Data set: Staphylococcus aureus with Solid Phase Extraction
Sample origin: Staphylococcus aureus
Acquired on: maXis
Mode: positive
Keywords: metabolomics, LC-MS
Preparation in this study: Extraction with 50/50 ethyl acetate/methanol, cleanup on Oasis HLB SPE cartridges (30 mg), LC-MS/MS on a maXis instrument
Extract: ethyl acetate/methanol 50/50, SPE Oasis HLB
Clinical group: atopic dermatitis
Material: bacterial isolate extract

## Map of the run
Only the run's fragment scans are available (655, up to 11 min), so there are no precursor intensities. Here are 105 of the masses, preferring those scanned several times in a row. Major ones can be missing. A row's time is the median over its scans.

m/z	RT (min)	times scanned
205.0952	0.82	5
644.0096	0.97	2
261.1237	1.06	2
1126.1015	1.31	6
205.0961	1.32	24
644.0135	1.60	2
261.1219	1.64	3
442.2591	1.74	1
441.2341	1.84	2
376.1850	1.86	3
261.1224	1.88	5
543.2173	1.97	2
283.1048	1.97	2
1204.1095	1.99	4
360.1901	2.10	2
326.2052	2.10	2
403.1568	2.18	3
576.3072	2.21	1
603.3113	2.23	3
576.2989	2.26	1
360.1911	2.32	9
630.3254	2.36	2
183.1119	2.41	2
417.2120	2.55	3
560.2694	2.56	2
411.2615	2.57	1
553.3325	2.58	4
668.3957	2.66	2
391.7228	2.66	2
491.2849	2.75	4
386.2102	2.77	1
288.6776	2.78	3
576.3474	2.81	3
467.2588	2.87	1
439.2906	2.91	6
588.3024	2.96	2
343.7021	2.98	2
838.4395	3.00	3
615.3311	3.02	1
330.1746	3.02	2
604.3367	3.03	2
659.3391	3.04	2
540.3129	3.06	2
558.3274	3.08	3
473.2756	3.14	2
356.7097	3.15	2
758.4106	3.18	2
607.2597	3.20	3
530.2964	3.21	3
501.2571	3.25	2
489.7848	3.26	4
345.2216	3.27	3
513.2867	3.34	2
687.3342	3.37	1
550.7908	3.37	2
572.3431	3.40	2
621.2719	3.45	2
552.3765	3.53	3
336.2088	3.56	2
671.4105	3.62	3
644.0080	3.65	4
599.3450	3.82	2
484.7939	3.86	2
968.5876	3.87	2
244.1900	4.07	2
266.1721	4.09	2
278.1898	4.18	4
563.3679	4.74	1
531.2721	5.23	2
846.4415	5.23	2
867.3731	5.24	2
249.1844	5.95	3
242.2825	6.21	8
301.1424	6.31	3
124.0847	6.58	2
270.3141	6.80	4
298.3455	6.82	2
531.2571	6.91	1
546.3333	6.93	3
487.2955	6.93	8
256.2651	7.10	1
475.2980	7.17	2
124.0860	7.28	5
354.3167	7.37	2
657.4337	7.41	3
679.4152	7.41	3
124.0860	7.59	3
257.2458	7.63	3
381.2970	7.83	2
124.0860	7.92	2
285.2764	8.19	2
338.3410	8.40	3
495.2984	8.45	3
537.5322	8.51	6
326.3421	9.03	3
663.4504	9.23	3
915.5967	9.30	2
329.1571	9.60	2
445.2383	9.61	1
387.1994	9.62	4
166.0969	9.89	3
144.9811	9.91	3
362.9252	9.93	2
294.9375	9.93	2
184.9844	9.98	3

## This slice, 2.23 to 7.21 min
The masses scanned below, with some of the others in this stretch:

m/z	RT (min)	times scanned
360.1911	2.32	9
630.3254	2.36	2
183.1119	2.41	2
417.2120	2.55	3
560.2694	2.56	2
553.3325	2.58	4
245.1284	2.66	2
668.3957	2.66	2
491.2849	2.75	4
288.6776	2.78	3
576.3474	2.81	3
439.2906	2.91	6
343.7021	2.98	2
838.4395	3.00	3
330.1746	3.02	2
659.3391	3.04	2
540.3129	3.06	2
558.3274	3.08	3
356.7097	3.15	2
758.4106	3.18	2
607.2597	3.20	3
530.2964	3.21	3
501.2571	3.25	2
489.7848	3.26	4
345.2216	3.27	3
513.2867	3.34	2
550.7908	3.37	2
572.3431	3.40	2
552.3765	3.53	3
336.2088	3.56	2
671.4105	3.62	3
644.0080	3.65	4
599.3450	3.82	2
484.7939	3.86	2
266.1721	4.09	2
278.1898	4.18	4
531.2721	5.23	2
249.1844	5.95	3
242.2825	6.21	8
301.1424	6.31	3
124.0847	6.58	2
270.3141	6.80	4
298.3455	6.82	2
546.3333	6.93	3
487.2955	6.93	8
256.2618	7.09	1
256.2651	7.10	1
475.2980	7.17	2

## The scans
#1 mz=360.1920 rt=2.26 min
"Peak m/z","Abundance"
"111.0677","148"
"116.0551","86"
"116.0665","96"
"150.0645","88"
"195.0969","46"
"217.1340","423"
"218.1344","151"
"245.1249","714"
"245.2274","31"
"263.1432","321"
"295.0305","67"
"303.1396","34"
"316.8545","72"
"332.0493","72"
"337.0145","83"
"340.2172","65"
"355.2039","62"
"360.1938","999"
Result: Likely formula C19H25N3O4 ([M+H]+, ion C19H26N3O4+). This scan alone may not settle the call.
Structure candidates for C19H25N3O4 [M+H]+, most likely first: Pro-Phe-Pro, O=C(NC(Cc1ccccc1)C(=O)N1CCCC1C(=O)O)C1CCCN1 (32%); Phe-Pro-Pro, NC(Cc1ccccc1)C(=O)N1CCCC1C(=O)N1CCCC1C(=O)O (4%); Pro-Pro-Phe, O=C(O)C(Cc1ccccc1)NC(=O)C1CCCN1C(=O)C1CCCN1 (3%); none of these (61%)
Peaks: 150.0645 = C7H8N3O+; 217.1340 = C13H17N2O+; 245.1249 = C14H17N2O2+; 360.1938 = C19H26N3O4+ (precursor)

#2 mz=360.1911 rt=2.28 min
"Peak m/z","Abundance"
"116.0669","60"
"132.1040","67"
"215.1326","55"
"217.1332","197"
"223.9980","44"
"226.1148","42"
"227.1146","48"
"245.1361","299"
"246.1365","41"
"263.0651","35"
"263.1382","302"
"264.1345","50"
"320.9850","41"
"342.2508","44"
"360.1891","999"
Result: Tentatively Pro-Phe-Pro, O=C(NC(Cc1ccccc1)C(=O)N1CCCC1C(=O)O)C1CCCN1 or a related isomer (C19H25N3O4, [M+H]+). Likely class: Polypeptides. This scan alone may not settle the call.
Peaks: 217.1332 = C13H17N2O+; 263.1382 = C14H19N2O3+ (C5H7NO lost); 360.1891 = C19H26N3O4+ (precursor)

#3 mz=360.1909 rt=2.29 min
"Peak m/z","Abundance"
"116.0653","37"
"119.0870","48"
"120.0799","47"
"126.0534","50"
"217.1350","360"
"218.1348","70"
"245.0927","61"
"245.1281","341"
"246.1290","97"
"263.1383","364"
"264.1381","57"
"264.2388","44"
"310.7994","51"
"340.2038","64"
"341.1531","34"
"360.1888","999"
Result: Tentatively Pro-Phe-Pro, O=C(NC(Cc1ccccc1)C(=O)N1CCCC1C(=O)O)C1CCCN1 or a related isomer (C19H25N3O4, [M+H]+). Likely class: Polypeptides.
Peaks: 120.0799 = C8H10N+; 126.0534 = C6H8NO2+; 217.1350 = C13H17N2O+; 245.1281 = C14H17N2O2+; 263.1383 = C14H19N2O3+ (C5H7NO lost); 264.1381 = C18H18NO+; 360.1888 = C19H26N3O4+ (precursor)

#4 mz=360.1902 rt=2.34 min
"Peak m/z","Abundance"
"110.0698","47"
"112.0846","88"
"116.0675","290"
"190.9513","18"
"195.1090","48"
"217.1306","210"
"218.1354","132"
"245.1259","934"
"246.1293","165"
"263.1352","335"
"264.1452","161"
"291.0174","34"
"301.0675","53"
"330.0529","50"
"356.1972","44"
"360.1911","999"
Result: Tentatively Pro-Phe-Pro, O=C(NC(Cc1ccccc1)C(=O)N1CCCC1C(=O)O)C1CCCN1 or a related isomer (C19H25N3O4, [M+H]+). Likely class: Polypeptides.
Peaks: 110.0698 = C5H8N3+; 218.1354 = C10H20NO4+; 245.1259 = C14H17N2O2+; 263.1352 = C14H19N2O3+ (C5H7NO lost); 360.1911 = C19H26N3O4+ (precursor)

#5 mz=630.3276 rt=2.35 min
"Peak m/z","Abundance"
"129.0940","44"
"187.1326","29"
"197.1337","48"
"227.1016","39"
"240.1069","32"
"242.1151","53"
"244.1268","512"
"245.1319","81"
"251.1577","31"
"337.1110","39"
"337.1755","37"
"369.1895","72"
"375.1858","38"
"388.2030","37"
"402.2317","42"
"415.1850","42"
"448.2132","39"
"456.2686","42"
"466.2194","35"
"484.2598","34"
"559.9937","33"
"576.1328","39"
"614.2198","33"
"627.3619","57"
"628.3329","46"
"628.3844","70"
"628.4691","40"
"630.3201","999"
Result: Likely formula C30H43N7O8 ([M+H]+, ion C30H44N7O8+). This scan alone may not settle the call.
Structure candidates for C30H43N7O8 [M+H]+, most likely first: NCCCCC(NC(=O)C1CCC(=O)N1)C(=O)NC(Cc1ccccc1)C(=O)N1CCCC1C(=O)NC(CCC(N)=O)C(=O)O (in silico) (15%); none of these (85%)
Peaks: 187.1326 = C10H19O3+; 630.3201 = C30H44N7O8+ (precursor)

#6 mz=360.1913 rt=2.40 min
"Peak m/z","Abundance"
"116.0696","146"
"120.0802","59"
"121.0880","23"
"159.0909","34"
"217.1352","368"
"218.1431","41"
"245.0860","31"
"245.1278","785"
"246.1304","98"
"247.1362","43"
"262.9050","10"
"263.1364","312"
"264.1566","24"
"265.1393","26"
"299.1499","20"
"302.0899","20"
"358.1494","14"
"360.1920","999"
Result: Tentatively Pro-Phe-Pro, O=C(NC(Cc1ccccc1)C(=O)N1CCCC1C(=O)O)C1CCCN1 or a related isomer (C19H25N3O4, [M+H]+). Likely class: Polypeptides.
Peaks: 116.0696 = C5H10NO2+; 120.0802 = C8H10N+; 159.0909 = C10H11N2+; 245.1278 = C14H17N2O2+; 263.1364 = C14H19N2O3+ (C5H7NO lost); 360.1920 = C19H26N3O4+ (precursor)

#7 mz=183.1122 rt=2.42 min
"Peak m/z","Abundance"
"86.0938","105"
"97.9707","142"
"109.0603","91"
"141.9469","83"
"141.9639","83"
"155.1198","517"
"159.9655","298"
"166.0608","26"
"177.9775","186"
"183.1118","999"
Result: Ion formula C9H15N2O2+; adduct and structure open. This scan alone may not settle the call.

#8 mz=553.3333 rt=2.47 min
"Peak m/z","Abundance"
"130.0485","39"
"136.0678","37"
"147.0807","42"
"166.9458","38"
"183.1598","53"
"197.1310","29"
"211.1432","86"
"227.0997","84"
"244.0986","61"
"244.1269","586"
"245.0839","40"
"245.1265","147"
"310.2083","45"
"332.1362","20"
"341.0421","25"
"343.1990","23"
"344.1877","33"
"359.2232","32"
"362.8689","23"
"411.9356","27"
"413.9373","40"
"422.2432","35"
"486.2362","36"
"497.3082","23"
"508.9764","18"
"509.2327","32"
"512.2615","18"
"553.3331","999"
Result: Likely formula C26H44N6O7 ([M+H]+, ion C26H45N6O7+).
Structure candidates for C26H44N6O7 [M+H]+, most likely first: CC(C)CC(N)C(=O)N1CCCC1C(=O)NC(C(=O)N1CCCC1C(=O)NC(CCC(N)=O)C(=O)O)C(C)C (38%); none of these (62%)
Peaks: 130.0485 = C5H8NO3+; 147.0807 = C10H11O+; 183.1598 = C9H19N4+; 197.1310 = C15H17+; 211.1432 = C11H19N2O2+; 245.1265 = C14H17N2O2+; 422.2432 = C25H32N3O3+; 553.3331 = C26H45N6O7+ (precursor)

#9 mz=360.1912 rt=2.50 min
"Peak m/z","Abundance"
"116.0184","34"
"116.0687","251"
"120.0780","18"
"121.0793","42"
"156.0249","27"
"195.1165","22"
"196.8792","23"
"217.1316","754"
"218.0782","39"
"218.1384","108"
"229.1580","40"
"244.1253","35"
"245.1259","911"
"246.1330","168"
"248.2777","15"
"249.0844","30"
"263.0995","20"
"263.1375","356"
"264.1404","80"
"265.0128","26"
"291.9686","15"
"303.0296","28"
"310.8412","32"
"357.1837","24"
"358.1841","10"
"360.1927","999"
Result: Likely Pro-Phe-Pro, O=C(NC(Cc1ccccc1)C(=O)N1CCCC1C(=O)O)C1CCCN1 or a close isomer (C19H25N3O4, [M+H]+). Likely class: Polypeptides.
Peaks: 116.0687 = C5H10NO2+; 217.1316 = C13H17N2O+; 218.0782 = C12H12NO3+; 218.1384 = C10H20NO4+; 229.1580 = C16H21O+; 245.1259 = C14H17N2O2+; 263.1375 = C14H19N2O3+ (C5H7NO lost); 360.1927 = C19H26N3O4+ (precursor)

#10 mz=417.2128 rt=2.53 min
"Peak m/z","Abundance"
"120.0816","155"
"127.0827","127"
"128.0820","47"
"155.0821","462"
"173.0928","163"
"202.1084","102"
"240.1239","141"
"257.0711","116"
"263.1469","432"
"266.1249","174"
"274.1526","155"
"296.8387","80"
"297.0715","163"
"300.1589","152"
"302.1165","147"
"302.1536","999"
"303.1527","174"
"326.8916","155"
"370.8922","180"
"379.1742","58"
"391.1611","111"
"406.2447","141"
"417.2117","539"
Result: Likely formula C21H28N4O5 ([M+H]+, ion C21H29N4O5+). Likely class: Polypeptides. This scan alone may not settle the call.
Structure candidates for C21H28N4O5 [M+H]+, most likely first: NCC(=O)N1CCCC1C(=O)NC(Cc1ccccc1)C(=O)N1CCCC1C(=O)O (in silico) (14%); none of these (86%)
Peaks: 120.0816 = C8H10N+; 128.0820 = C5H10N3O+; 155.0821 = C7H11N2O2+; 173.0928 = C7H13N2O3+; 202.1084 = C9H16NO4+; 240.1239 = C12H18NO4+; 274.1526 = C15H20N3O2+; 300.1589 = C18H22NO3+; 302.1165 = C20H16NO2+; 417.2117 = C21H29N4O5+ (precursor)

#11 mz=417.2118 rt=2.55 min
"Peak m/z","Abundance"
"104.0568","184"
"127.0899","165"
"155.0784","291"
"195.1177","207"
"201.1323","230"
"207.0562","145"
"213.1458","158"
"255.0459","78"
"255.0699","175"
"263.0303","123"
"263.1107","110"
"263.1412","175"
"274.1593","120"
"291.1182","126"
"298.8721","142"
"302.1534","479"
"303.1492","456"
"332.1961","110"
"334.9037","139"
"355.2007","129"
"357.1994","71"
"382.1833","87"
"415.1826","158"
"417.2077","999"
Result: Likely formula C21H28N4O5 ([M+H]+, ion C21H29N4O5+). Likely class: Polypeptides. This scan alone may not settle the call.
Structure candidates for C21H28N4O5 [M+H]+, most likely first: NCC(=O)N1CCCC1C(=O)NC(Cc1ccccc1)C(=O)N1CCCC1C(=O)O (in silico) (14%); none of these (86%)
Peaks: 195.1177 = C15H15+; 201.1323 = C8H17N4O2+; 207.0562 = C13H7N2O+; 255.0699 = C9H11N4O5+; 263.1107 = C12H15N4O3+; 263.1412 = C19H19O+; 274.1593 = C20H20N+; 303.1492 = C20H19N2O+; 332.1961 = C18H26N3O3+ (C3H3NO2 lost); 417.2077 = C21H29N4O5+ (precursor)

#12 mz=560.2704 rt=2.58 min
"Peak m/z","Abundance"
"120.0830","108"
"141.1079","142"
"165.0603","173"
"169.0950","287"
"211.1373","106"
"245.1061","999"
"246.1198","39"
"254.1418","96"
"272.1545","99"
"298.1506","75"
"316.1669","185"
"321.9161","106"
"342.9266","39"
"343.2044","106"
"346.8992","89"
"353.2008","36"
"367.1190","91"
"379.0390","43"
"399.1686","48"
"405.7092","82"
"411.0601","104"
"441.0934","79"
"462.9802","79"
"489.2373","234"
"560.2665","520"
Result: Likely CC(N)C(=O)N1CCCC1C(=O)NC(Cc1ccccc1)C(=O)N1CCCC1C(=O)NC(CCC(=O)O)C(=O)O or a close isomer (C27H37N5O8, [M+H]+). This scan alone may not settle the call.
Peaks: 211.1373 = C6H19N4O4+; 254.1418 = C14H16N5+; 272.1545 = C7H22N5O6+; 489.2373 = C24H33N4O7+ (C3H5NO lost); 560.2665 = C27H38N5O8+ (precursor)

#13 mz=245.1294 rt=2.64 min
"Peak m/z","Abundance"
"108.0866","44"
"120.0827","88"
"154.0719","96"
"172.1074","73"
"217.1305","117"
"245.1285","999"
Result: Tentatively cyclo(L-Phe-D-Pro), O=C1NC(Cc2ccccc2)C(=O)N2CCCC12 or a related isomer (C14H16N2O2, [M+H]+).
Structure candidates for C14H16N2O2 [M+H]+, most likely first: cyclo(L-Phe-D-Pro), O=C1NC(Cc2ccccc2)C(=O)N2CCCC12 (47%); none of these (53%)
Peaks: 217.1305 = C13H17N2O+ (CO lost); 245.1285 = C14H17N2O2+ (precursor)

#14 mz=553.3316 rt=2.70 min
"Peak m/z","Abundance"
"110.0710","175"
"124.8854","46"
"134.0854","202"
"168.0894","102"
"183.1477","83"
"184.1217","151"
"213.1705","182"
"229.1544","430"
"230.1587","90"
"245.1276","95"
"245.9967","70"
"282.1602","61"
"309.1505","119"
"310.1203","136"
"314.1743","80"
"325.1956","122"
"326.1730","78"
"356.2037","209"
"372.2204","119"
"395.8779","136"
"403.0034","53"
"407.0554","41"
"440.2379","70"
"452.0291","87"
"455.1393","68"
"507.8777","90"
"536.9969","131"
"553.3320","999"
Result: Likely formula C26H44N6O7 ([M+H]+, ion C26H45N6O7+). This scan alone may not settle the call.
Peaks: 110.0710 = C5H8N3+; 183.1477 = C10H19N2O+; 213.1705 = C10H21N4O+; 229.1544 = C11H21N2O3+; 245.1276 = C14H17N2O2+; 282.1602 = C17H20N3O+; 309.1505 = C9H21N6O6+; 314.1743 = C19H24NO3+; 326.1730 = C15H24N3O5+; 356.2037 = C18H30NO6+; 372.2204 = C16H30N5O5+; 440.2379 = C21H34N3O7+; 553.3320 = C26H45N6O7+ (precursor)

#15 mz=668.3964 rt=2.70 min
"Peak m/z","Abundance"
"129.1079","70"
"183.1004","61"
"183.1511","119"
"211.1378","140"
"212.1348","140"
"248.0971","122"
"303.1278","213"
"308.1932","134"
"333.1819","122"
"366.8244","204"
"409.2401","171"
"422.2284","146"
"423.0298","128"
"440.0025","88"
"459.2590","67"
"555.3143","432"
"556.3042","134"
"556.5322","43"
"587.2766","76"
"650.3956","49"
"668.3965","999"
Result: Tentative composition C31H54N7O9+. This scan alone may not settle the call.
Structure candidates for C31H53N7O9 [M+H]+, most likely first: CCC(C)C(N)C(=O)N1CCCC1C(=O)N1CCCC1C(=O)NC(CC(C)C)C(=O)NC(C(=O)NC(CCC(N)=O)C(=O)O)C(C)O (24%); none of these (76%)
Peaks: 183.1004 = C10H15O3+; 212.1348 = C5H18N5O4+; 248.0971 = C7H14N5O5+; 422.2284 = C21H32N3O6+; 668.3965 = C31H54N7O9+ (precursor)

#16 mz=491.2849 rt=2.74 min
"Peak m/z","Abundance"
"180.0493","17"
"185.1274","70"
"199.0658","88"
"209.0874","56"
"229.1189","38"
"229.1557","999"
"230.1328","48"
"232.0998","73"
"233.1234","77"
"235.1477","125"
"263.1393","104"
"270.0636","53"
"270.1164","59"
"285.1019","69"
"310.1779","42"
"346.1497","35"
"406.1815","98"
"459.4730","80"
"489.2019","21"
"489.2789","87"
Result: Tentative composition C25H39N4O6+.
Structure candidates for C25H38N4O6 [M+H]+, most likely first: tyrosyl-l-valyl-l-prolyl-l-leucine, CC(C)CC(NC(=O)C1CCCN1C(=O)C(NC(=O)C(N)Cc1ccc(O)cc1)C(C)C)C(=O)O (34%); none of these (66%)
Peaks: 185.1274 = C9H17N2O2+; 209.0874 = C5H13N4O5+; 233.1234 = C8H17N4O4+; 235.1477 = C18H19+

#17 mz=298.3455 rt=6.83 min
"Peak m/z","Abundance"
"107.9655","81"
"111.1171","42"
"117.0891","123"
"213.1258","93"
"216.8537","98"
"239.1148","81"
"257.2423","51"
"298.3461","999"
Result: Tentative composition C20H44N+.

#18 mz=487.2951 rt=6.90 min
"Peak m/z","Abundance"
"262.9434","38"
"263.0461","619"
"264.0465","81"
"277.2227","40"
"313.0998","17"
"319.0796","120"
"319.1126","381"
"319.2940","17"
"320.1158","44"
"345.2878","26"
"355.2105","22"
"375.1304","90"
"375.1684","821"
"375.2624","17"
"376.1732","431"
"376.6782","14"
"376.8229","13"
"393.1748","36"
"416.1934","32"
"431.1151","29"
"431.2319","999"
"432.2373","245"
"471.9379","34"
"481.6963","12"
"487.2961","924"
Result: Tentatively CC(C)(C)c1cc2c(c(C(C)(C)C)c1)OP(=O)(O)Oc1c(cc(C(C)(C)C)cc1C(C)(C)C)C2 (C29H43O4P, [M+H]+). Likely class: Organic phosphoric acids and derivatives.
Structure candidates for C29H43O4P [M+H]+, most likely first: CC(C)(C)c1cc2c(c(C(C)(C)C)c1)OP(=O)(O)Oc1c(cc(C(C)(C)C)cc1C(C)(C)C)C2 (56%); COP1(=O)Oc2c(cc(C(C)(C)C)cc2C(C)(C)C)-c2cc(C(C)(C)C)cc(C(C)(C)C)c2O1 (3%); CC(C)(C)c1cc(C(C)(C)C)c2cc1Cc1cc(c(C(C)(C)C)cc1C(C)(C)C)OP(=O)(O)O2 (3%); none of these (38%)
Peaks: 375.1684 = C21H28O4P+; 431.2319 = C25H36O4P+ (C4H8 lost); 487.2961 = C29H44O4P+ (precursor)

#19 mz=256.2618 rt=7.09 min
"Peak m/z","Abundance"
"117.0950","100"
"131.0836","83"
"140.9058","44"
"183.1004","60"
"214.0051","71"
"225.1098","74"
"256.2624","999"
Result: Tentative composition C16H34NO+. This scan alone may not settle the call.

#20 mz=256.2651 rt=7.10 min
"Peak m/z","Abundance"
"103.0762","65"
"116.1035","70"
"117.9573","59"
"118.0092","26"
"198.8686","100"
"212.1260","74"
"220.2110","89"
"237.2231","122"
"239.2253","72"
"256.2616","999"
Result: Tentative composition C16H34NO+. This scan alone may not settle the call.

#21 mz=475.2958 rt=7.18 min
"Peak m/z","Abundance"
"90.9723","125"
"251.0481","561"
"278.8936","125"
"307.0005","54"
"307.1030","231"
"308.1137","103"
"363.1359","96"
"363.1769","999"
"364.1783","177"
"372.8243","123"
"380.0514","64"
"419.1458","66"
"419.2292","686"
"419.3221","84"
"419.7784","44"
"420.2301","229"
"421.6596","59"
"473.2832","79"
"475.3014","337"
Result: Ion formula C28H44O4P+; adduct and structure open. This scan alone may not settle the call.

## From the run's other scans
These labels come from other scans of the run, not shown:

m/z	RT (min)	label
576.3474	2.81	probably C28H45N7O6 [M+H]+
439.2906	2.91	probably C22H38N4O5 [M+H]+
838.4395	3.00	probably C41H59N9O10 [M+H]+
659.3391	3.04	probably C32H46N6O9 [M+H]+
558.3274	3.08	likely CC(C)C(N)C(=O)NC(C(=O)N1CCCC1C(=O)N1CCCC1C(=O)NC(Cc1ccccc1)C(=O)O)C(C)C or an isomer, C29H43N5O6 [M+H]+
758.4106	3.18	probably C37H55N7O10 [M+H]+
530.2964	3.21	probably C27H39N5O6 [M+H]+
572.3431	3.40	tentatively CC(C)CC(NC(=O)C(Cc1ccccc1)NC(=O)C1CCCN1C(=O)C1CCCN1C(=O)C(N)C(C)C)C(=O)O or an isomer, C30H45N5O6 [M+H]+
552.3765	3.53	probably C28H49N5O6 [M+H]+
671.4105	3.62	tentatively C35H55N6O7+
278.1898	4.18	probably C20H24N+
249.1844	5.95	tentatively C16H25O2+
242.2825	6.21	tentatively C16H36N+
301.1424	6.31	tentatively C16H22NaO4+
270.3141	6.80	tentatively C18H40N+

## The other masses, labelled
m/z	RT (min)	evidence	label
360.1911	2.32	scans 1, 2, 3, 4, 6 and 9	likely Pro-Phe-Pro or an isomer, C19H25N3O4 [M+H]+
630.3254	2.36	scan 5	probably C30H43N7O8 [M+H]+
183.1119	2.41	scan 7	probably C9H15N2O2+
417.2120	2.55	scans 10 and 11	probably C21H28N4O5 [M+H]+
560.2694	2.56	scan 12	likely CC(N)C(=O)N1CCCC1C(=O)NC(Cc1ccccc1)C(=O)N1CCCC1C(=O)NC(CCC(=O)O)C(=O)O or an isomer, C27H37N5O8 [M+H]+
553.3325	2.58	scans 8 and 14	probably C26H44N6O7 [M+H]+
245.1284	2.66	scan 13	tentatively cyclo(L-Phe-D-Pro) or an isomer, C14H16N2O2 [M+H]+
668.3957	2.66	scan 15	tentatively C31H54N7O9+
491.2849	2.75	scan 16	tentatively C25H39N4O6+
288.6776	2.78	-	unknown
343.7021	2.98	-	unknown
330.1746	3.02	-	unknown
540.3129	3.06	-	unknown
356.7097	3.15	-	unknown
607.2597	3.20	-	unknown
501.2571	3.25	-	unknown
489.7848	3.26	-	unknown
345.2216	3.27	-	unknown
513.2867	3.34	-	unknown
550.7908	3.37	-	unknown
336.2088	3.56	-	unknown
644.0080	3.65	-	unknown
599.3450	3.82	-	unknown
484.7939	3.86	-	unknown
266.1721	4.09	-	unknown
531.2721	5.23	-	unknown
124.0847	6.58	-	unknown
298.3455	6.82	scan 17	tentatively C20H44N+
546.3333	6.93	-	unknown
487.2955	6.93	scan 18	tentatively CC(C)(C)c1cc2c(c(C(C)(C)C)c1)OP(=O)(O)Oc1c(cc(C(C)(C)C)cc1C(C)(C)C)C2, C29H43O4P [M+H]+, usually a lab contaminant
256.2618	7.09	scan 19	tentatively C16H34NO+
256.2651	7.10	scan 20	tentatively C16H34NO+
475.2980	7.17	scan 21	probably C28H44O4P+